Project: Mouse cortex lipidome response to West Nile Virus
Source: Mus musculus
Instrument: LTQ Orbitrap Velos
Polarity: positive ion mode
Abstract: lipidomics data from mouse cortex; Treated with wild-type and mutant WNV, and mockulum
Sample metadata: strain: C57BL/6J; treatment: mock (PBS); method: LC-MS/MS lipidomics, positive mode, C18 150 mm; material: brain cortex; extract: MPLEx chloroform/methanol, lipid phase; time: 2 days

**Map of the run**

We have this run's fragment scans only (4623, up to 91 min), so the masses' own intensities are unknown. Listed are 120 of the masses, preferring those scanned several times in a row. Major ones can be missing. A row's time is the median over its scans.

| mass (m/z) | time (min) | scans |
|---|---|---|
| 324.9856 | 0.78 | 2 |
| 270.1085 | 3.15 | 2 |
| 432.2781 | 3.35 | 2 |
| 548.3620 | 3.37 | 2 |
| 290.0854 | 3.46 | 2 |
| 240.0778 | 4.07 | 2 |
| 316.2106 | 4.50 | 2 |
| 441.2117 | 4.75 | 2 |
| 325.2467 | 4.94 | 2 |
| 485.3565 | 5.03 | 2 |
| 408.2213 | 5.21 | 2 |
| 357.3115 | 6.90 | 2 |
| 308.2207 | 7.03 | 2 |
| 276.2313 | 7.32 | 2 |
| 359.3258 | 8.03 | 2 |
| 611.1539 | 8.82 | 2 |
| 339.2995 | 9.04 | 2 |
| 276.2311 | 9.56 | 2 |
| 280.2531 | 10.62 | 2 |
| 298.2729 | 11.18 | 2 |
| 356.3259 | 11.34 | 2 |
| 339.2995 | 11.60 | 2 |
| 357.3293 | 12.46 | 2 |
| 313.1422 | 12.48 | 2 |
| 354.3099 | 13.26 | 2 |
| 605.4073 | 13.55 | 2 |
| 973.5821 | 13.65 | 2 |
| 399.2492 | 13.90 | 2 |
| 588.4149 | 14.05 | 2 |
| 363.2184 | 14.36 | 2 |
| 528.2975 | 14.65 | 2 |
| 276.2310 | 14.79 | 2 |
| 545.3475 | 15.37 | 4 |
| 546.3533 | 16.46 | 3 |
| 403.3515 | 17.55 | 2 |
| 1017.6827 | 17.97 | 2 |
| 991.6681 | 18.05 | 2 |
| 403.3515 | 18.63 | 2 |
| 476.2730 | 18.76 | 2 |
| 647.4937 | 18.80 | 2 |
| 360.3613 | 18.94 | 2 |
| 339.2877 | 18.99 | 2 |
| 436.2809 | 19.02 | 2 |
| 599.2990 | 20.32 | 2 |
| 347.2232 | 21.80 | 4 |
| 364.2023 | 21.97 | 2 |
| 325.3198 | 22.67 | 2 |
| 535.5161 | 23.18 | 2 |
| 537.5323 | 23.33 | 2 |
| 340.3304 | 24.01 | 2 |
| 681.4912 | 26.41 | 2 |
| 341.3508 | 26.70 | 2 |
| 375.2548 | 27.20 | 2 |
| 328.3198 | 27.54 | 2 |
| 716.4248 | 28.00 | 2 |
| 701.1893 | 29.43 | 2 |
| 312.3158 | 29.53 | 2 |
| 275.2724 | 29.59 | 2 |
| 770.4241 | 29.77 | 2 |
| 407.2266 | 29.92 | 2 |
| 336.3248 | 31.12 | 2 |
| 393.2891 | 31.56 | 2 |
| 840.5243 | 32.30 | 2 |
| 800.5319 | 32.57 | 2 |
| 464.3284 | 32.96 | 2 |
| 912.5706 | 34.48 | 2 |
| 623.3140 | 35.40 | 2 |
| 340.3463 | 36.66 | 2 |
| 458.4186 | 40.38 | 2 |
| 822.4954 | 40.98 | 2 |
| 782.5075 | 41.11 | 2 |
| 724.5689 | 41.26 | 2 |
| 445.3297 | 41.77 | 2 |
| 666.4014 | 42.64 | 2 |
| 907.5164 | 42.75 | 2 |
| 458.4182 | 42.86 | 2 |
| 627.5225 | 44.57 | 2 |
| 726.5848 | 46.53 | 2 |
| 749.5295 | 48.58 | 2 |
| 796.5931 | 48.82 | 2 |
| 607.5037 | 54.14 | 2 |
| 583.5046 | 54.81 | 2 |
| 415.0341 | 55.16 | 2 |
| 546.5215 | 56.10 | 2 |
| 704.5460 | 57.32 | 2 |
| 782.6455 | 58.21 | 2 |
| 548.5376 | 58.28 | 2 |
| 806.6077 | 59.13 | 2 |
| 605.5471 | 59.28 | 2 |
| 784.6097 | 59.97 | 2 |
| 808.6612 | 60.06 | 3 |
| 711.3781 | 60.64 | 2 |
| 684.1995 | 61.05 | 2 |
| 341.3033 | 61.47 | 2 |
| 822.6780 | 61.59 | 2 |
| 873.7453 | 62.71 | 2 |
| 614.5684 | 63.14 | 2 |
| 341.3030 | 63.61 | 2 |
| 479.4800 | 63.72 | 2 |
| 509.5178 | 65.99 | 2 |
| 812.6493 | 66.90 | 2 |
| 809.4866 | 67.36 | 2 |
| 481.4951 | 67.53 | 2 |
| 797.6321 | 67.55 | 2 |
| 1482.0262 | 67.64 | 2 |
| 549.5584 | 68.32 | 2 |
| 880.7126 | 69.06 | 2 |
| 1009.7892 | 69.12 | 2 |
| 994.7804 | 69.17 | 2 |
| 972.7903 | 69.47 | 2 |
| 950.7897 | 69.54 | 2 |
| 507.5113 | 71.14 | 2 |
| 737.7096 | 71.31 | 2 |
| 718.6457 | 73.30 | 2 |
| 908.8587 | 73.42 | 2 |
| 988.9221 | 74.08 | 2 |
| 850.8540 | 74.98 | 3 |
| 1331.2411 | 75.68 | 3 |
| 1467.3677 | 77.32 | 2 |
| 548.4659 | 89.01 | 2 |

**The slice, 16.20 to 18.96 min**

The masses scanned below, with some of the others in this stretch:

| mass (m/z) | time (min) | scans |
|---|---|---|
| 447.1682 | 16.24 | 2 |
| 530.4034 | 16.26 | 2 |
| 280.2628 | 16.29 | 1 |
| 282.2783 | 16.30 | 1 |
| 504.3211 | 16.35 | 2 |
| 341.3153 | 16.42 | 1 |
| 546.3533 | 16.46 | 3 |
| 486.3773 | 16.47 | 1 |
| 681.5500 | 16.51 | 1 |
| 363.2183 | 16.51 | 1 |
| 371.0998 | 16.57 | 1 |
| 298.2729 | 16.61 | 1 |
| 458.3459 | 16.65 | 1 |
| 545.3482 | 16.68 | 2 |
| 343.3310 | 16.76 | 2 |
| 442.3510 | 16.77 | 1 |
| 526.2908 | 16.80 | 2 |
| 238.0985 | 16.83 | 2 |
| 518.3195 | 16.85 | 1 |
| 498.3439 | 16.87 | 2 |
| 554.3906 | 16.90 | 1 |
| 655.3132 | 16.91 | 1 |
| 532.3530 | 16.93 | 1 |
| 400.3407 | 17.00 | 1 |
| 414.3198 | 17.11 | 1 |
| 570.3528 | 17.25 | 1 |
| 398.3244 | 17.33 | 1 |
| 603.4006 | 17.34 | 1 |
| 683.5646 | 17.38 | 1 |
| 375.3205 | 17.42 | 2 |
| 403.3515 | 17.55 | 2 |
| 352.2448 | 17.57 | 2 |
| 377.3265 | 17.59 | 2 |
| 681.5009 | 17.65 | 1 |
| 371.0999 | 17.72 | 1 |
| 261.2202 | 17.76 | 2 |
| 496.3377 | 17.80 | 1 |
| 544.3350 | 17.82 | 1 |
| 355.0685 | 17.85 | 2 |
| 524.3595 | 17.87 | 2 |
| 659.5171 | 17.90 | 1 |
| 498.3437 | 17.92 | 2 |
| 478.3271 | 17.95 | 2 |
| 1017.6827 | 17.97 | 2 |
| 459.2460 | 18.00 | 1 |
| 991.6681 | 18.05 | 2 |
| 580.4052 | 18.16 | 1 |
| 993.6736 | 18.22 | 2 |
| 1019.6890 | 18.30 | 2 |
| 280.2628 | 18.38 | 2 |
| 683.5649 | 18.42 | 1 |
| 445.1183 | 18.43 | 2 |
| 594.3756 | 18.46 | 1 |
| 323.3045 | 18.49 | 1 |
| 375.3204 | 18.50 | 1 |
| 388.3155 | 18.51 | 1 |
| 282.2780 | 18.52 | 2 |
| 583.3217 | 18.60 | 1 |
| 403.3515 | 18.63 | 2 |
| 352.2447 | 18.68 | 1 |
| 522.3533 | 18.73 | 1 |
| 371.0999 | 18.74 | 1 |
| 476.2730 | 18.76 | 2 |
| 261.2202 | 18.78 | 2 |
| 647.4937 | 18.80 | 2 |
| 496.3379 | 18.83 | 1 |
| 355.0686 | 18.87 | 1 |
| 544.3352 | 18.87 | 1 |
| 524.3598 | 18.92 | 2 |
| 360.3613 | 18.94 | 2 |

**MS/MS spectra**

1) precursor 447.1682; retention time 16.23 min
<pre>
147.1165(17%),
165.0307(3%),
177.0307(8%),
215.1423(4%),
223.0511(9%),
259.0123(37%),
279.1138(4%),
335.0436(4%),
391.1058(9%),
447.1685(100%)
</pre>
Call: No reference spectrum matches. Candidate ion formulas, none certain: C20H33O7P2+, score 0.09. Losses from the precursor: C4H8 to 391.1058. Fragments with one fitting formula: 147.1165 C11H15+.

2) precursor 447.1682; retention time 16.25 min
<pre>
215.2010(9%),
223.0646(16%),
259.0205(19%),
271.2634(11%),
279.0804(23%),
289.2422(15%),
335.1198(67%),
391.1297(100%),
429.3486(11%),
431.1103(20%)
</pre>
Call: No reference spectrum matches. Candidate ion formulas, none certain: C21H27N4O5S+, score 0.12.

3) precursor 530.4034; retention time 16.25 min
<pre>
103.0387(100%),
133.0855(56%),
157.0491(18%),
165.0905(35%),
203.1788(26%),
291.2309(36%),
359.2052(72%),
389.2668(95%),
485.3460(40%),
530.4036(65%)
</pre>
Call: Ion C29H56NO7+, likely [M+NH4]+ of C29H52O7; structure open. (p = 0.71).
Candidates for C29H52O7 [M+NH4]+, with the chance of each: CCCCCCCCCc1ccc(OCCOCCOCCOCCOCCOCCOCC)cc1, p=7%; CCCCCCCCCCCc1ccc(OCCOCCOCCOCCOCCOCCO)cc1 (in silico), p=3%; CC(C)OCCOCCOCCOCCOCCOCCOc1ccc(C(C)(C)CC(C)(C)C)cc1 (in silico), p=3%; none of these, p=87%
Peaks: 103.0387 C4H7O3+; 157.0491 C7H9O4+; 165.0905 C10H13O2+; 203.1788 C15H23+; 291.2309 C19H31O2+; 359.2052 C18H31O7+ (loss of C11H25N); 485.3460 C27H49O7+ (loss of C2H7N); 530.4036 C29H56NO7+ (precursor)

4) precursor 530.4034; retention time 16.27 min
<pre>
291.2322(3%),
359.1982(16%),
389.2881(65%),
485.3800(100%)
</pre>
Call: Best ion formula, uncertain: C29H56NO7+. This scan alone may not settle the call.

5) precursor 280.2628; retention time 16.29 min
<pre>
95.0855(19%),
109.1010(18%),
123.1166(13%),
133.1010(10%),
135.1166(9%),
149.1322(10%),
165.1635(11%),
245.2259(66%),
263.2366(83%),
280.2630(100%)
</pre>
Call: A weak lead: FA 18:2 amide, C18H33NO, [M+H]+. (p = 0.61).
Peaks: 95.0855 C7H11+ (loss of C11H23NO); 109.1010 C8H13+ (loss of C10H21NO); 123.1166 C9H15+ (loss of C9H19NO); 133.1010 C10H13+; 135.1166 C10H15+ (loss of C8H19NO); 149.1322 C11H17+ (loss of C7H17NO); 165.1635 C12H21+ (loss of C6H13NO); 245.2259 C18H29+ (loss of H2O + NH3); 263.2366 C18H31O+ (loss of NH3); 280.2630 C18H34NO+ (precursor)

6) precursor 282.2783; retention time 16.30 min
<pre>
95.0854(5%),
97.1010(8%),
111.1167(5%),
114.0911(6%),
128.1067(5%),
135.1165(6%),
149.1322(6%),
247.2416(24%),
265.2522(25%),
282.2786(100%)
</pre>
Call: A weak lead: FA 18:1 amide, C18H35NO, [M+H]+. (p = 0.50).
Peaks: 95.0854 C7H11+ (loss of C11H25NO); 97.1010 C7H13+ (loss of C11H23NO); 111.1167 C8H15+ (loss of C10H21NO); 114.0911 C6H12NO+ (loss of C12H24); 128.1067 C7H14NO+ (loss of C11H22); 135.1165 C10H15+; 149.1322 C11H17+; 247.2416 C18H31+ (loss of H2O + NH3); 265.2522 C18H33O+ (loss of NH3); 282.2786 C18H36NO+ (precursor)

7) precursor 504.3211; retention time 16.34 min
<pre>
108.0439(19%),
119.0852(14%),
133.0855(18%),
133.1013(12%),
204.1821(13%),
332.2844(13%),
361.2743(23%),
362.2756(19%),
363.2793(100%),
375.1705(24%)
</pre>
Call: Best ion formula, uncertain: C29H47NO4P+. This scan alone may not settle the call. (p = 0.73).
Candidates for C29H43O4P [M+NH4]+, with the chance of each: CC(C)(C)c1cc2c(c(C(C)(C)C)c1)OP(=O)(O)Oc1c(cc(C(C)(C)C)cc1C(C)(C)C)C2, p=34%; none of these, p=66%
Peaks: 119.0852 C9H11+; 133.1013 C10H13+; 375.1705 C21H28O4P+ (loss of C8H19N)

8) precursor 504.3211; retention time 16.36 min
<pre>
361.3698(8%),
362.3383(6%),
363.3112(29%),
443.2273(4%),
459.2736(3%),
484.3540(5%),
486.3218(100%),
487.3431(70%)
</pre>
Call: Best ion formula, uncertain: C29H47NO4P+. This scan alone may not settle the call. Much of the strong signal is not assigned to this ion.

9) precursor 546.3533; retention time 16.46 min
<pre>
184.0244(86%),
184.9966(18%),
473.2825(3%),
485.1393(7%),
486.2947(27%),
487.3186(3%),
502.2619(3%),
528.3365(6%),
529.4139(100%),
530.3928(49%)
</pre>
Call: Composition C28H53NO7P+; not identified further. This scan alone may not settle the call. Much of the strong signal is not assigned to this ion.

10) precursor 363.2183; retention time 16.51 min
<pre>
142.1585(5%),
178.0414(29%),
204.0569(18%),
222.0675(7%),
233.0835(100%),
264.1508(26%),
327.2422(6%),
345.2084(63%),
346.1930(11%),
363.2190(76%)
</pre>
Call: Ion C21H32ClN2O+, likely [M+H]+ of C21H31ClN2O; structure open. (p = 0.85).
Peaks: 142.1585 C9H20N+; 178.0414 C10H9ClN+ (loss of C11H23NO); 204.0569 C12H11ClN+ (loss of C9H21NO); 222.0675 C12H13ClNO+ (loss of C9H19N); 233.0835 C13H14ClN2+ (loss of C8H18O); 264.1508 C16H23ClN+ (loss of C5H9NO); 327.2422 C21H31N2O+ (loss of HCl); 345.2084 C21H30ClN2+ (loss of H2O); 346.1930 C21H29ClNO+ (loss of NH3); 363.2190 C21H32ClN2O+ (precursor)

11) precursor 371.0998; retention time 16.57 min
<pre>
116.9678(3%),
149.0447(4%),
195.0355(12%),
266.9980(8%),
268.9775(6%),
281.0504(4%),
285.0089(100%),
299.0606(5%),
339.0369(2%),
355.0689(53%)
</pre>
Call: Likely siloxane background ion. This scan alone may not settle the call. (p = 0.93)

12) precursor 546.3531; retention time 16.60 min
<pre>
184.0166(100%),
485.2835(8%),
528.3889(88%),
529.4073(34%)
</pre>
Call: Composition C28H53NO7P+; not identified further. This scan alone may not settle the call. Much of the strong signal is not assigned to this ion.

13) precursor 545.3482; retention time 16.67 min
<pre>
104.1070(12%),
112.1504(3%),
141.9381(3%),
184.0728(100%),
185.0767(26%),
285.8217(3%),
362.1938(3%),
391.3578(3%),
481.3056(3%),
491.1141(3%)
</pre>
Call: Best ion formula, uncertain: C31H50N2O4P+. This ion alone may not settle the call. (p = 0.56).
Peaks: 104.1070 C5H14NO+; 184.0728 C5H15NO4P+

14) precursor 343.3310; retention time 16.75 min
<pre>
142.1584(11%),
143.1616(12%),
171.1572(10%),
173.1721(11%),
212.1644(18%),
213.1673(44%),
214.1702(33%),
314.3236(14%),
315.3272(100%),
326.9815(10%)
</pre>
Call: Best ion formula, uncertain: C20H43N2O2+. This scan alone may not settle the call.

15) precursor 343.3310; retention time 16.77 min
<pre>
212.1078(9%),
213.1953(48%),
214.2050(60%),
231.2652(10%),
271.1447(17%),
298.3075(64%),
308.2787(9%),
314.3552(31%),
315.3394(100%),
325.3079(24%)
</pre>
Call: Best ion formula, uncertain: C20H43N2O2+. This scan alone may not settle the call.

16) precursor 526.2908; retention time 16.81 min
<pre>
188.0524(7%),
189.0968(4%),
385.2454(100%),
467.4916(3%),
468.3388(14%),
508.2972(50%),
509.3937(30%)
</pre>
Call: Composition C27H45NO7P+; not identified further. This scan alone may not settle the call.

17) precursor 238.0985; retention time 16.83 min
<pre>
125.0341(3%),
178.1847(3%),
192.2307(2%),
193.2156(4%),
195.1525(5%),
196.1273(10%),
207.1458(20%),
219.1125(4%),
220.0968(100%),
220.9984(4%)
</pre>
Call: Composition C13H17ClNO+; not identified further. This scan alone may not settle the call. Much of the strong signal is not assigned to this ion.

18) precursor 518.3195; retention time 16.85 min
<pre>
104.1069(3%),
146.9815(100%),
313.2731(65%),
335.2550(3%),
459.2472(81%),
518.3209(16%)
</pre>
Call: A weak lead: LPC 16:0, C24H50NO7P, [M+Na]+. (p = 0.64).
Peaks: 146.9815 C2H5NaO4P+; 313.2731 C19H37O3+; 459.2472 C21H41NaO7P+ (loss of C3H9N); 518.3209 C24H50NNaO7P+ (precursor)

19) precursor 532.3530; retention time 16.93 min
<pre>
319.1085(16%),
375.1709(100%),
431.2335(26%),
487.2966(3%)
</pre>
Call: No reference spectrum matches. Candidate ion formulas, none certain: C31H51NO4P+, score 0.36.

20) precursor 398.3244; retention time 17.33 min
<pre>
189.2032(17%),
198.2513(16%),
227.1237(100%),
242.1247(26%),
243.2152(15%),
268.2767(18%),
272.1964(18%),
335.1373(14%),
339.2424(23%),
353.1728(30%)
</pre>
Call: Best ion formula, uncertain: C23H44NO4+. This scan alone may not settle the call.

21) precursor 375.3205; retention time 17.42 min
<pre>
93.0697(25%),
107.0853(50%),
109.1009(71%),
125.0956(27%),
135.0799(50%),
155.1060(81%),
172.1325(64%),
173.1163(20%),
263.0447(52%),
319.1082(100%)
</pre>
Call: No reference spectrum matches. No formula scored well. Fragments with one fitting formula: 109.1009 C8H13+, 107.0853 C8H11+, 93.0697 C7H9+.

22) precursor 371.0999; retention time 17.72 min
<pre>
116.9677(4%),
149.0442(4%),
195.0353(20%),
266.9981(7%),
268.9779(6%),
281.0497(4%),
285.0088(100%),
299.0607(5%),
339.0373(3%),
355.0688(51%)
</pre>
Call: Likely siloxane background ion. (p = 0.95)

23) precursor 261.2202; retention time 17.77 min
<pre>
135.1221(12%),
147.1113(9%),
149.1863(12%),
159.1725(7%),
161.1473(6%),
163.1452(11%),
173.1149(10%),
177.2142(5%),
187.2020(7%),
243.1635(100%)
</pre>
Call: Composition C18H29O+; not identified further. This scan alone may not settle the call. Much of the strong signal is not assigned to this ion.

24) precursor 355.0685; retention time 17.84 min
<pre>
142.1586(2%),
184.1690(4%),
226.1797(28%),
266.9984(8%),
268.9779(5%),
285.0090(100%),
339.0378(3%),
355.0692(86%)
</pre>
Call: Likely siloxane background ion. (p = 0.95)

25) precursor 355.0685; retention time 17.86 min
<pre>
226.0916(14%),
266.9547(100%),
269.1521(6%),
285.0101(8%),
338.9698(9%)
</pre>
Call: Likely siloxane background ion. This scan alone may not settle the call. (p = 0.93)

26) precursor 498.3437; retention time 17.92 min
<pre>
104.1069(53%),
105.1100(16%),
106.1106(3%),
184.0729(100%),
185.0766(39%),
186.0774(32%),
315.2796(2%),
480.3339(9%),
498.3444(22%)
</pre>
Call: Best ion formula, uncertain: C24H51NO7P+. What was isolated is the M+2 isotope of that ion. (p = 0.74)

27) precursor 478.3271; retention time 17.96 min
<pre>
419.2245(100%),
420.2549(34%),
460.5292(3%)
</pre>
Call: Best ion formula, uncertain: C24H49NO6P+.

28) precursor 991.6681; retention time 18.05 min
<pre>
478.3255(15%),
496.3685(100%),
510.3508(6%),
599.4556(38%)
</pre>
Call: Composition C48H101N2O14P2+; not identified further. This scan alone may not settle the call. (p = 0.97).
Peaks: 599.4556 C31H69O6P2+

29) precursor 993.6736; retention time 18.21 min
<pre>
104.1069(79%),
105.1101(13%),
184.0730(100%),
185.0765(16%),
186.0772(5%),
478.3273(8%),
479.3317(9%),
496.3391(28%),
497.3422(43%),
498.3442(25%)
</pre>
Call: Best ion formula, uncertain: C48H101N2O14P2+. What was isolated is the M+2 isotope of that ion. (p = 0.79)

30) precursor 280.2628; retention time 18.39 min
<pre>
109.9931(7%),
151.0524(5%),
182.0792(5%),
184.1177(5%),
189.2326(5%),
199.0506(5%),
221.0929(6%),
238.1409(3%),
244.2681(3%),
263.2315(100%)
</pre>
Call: Composition C18H34NO+; not identified further. This scan alone may not settle the call. Much of the strong signal is not assigned to this ion.

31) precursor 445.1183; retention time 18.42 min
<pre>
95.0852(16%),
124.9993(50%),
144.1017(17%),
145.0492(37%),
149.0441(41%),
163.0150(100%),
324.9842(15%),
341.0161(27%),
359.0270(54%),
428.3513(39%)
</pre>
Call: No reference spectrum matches. No formula scored well. Fragments with one fitting formula: 144.1017 C7H14NO2+, 95.0852 C7H11+.

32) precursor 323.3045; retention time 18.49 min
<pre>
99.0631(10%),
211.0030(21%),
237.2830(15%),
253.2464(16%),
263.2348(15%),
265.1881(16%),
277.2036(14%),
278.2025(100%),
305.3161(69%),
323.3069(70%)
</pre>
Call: Composition C20H39N2O+; not identified further. This ion alone may not settle the call. Much of the strong signal is not assigned to this ion.

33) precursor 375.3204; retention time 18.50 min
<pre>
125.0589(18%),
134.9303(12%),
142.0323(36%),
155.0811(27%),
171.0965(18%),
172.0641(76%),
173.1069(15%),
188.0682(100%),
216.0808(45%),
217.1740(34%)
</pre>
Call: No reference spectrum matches. No formula scored well. Fragments with one fitting formula: 173.1069 C11H13N2+, 155.0811 C7H11N2O2+.

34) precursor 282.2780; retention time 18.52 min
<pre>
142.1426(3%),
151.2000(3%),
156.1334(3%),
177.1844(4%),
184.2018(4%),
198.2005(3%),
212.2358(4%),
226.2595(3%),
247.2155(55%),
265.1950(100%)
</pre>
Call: Best ion formula, uncertain: C18H36NO+. Much of the strong signal is not assigned to this ion.

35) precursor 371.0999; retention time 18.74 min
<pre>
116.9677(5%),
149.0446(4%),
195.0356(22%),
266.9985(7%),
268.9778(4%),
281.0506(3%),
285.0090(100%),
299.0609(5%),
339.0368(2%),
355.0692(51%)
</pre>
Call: Likely siloxane background ion. (p = 0.95)

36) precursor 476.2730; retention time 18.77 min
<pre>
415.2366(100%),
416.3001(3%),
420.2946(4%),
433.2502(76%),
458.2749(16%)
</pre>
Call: Composition C21H44NNaO7P+; not identified further. This scan alone may not settle the call. Much of the strong signal is not assigned to this ion.

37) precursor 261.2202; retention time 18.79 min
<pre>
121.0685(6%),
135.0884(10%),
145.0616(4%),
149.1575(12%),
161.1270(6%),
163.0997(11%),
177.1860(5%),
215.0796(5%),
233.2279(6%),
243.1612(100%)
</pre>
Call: Composition C18H29O+; not identified further. This scan alone may not settle the call. Much of the strong signal is not assigned to this ion.

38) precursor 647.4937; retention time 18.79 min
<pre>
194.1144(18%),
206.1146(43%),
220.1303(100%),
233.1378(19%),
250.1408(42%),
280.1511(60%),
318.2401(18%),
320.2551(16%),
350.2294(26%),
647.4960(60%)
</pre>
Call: Ion C36H68N2NaO6+, likely [M+Na]+ of C36H68N2O6; structure open. (p = 0.76).
Peaks: 194.1144 C9H17NNaO2+; 206.1146 C10H17NNaO2+; 220.1303 C11H19NNaO2+; 233.1378 C11H21O5+; 250.1408 C12H21NNaO3+; 280.1511 C13H23NNaO4+; 318.2401 C18H33NNaO2+; 320.2551 C18H35NNaO2+; 350.2294 C18H33NNaO4+; 647.4960 C36H68N2NaO6+ (precursor)

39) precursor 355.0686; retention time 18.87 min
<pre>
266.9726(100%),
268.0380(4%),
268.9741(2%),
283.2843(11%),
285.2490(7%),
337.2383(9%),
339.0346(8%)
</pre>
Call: Likely inorganic or metal-containing ion. (p = 0.80)

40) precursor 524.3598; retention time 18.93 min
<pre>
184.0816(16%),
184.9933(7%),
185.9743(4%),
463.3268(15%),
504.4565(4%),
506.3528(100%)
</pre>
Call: Best ion formula, uncertain: C26H53NO7P+. What was isolated is the M+2 isotope of that ion.

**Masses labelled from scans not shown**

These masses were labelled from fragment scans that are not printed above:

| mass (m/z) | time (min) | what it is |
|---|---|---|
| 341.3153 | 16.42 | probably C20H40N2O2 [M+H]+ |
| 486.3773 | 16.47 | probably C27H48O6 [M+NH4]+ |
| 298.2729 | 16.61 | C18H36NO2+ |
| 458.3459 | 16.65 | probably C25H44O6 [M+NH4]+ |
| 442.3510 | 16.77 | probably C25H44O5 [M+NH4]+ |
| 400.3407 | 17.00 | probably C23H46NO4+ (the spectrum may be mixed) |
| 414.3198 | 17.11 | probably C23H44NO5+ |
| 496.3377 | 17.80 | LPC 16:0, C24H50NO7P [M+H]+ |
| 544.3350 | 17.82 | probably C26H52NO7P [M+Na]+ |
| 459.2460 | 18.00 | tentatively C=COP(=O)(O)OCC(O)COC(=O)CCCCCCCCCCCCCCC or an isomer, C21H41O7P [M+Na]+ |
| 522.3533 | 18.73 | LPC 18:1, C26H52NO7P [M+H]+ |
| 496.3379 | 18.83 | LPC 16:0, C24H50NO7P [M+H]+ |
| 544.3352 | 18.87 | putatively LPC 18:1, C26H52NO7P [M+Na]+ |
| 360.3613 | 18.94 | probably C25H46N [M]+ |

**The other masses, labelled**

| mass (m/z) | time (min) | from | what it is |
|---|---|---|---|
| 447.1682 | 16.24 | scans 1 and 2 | unknown |
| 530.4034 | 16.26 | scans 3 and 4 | probably C29H52O7 [M+NH4]+ |
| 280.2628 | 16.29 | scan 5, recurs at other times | tentatively FA 18:2 amide, C18H33NO [M+H]+ (perhaps background, or a peak's tail) |
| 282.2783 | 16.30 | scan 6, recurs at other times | tentatively FA 18:1 amide, C18H35NO [M+H]+, usually a lab contaminant (perhaps background, or a peak's tail) |
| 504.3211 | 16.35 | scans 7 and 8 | tentatively C29H47NO4P+ |
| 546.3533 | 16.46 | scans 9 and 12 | probably C28H53NO7P+ (the spectrum may be mixed) |
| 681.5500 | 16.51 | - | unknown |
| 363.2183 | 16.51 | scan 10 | probably C21H31ClN2O [M+H]+ |
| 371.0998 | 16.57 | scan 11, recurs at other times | probably a siloxane background ion (perhaps background, or a peak's tail) |
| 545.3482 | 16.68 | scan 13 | tentatively C31H50N2O4P+ |
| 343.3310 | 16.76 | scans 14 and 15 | tentatively C20H43N2O2+ |
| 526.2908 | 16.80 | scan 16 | probably C27H45NO7P+ |
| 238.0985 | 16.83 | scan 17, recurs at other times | probably C13H17ClNO+ (the spectrum may be mixed) (perhaps background, or a peak's tail) |
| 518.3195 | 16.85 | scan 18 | tentatively LPC 16:0, C24H50NO7P [M+Na]+ |
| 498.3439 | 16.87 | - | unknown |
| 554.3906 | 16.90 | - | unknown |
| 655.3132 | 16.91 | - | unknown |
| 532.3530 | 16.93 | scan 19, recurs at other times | unknown (perhaps background, or a peak's tail) |
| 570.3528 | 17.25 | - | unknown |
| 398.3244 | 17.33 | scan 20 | tentatively C23H44NO4+ |
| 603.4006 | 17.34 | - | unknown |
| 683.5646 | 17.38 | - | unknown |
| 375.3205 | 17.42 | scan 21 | unknown |
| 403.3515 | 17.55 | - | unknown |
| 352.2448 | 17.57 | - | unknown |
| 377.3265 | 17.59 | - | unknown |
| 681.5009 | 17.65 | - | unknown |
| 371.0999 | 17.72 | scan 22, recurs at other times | probably a siloxane background ion (perhaps background, or a peak's tail) |
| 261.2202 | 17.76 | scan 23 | probably C18H29O+ (the spectrum may be mixed) |
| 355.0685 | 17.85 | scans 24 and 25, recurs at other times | probably a siloxane background ion (perhaps background, or a peak's tail) |
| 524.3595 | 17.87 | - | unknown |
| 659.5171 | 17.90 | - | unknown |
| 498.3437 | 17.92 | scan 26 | perhaps an isotope peak of C24H51NO7P+ |
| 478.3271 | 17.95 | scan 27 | tentatively C24H49NO6P+ |
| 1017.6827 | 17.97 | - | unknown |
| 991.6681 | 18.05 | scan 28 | probably C48H101N2O14P2+ |
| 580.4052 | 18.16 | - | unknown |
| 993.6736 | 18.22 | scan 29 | perhaps an isotope peak of C48H101N2O14P2+ |
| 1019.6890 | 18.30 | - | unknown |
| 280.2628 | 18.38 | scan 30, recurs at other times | probably C18H34NO+ (the spectrum may be mixed) (perhaps background, or a peak's tail) |
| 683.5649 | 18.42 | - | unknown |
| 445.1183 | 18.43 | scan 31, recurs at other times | unknown (perhaps background, or a peak's tail) |
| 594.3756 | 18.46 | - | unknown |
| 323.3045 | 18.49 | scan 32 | probably C20H39N2O+ (the spectrum may be mixed) |
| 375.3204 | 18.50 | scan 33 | unknown |
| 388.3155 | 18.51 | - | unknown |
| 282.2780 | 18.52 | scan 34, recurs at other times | tentatively C18H36NO+ (the spectrum may be mixed) (perhaps background, or a peak's tail) |
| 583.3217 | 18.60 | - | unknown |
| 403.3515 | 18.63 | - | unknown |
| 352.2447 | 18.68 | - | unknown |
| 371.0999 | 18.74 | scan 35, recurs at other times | probably a siloxane background ion (perhaps background, or a peak's tail) |
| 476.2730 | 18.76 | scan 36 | probably C21H44NNaO7P+ (the spectrum may be mixed) |
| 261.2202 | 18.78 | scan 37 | probably C18H29O+ (the spectrum may be mixed) |
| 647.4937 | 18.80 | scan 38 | probably C36H68N2O6 [M+Na]+ |
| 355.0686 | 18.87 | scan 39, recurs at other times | probably an inorganic or metal-containing ion (perhaps background, or a peak's tail) |
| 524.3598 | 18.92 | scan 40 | perhaps an isotope peak of C26H53NO7P+ |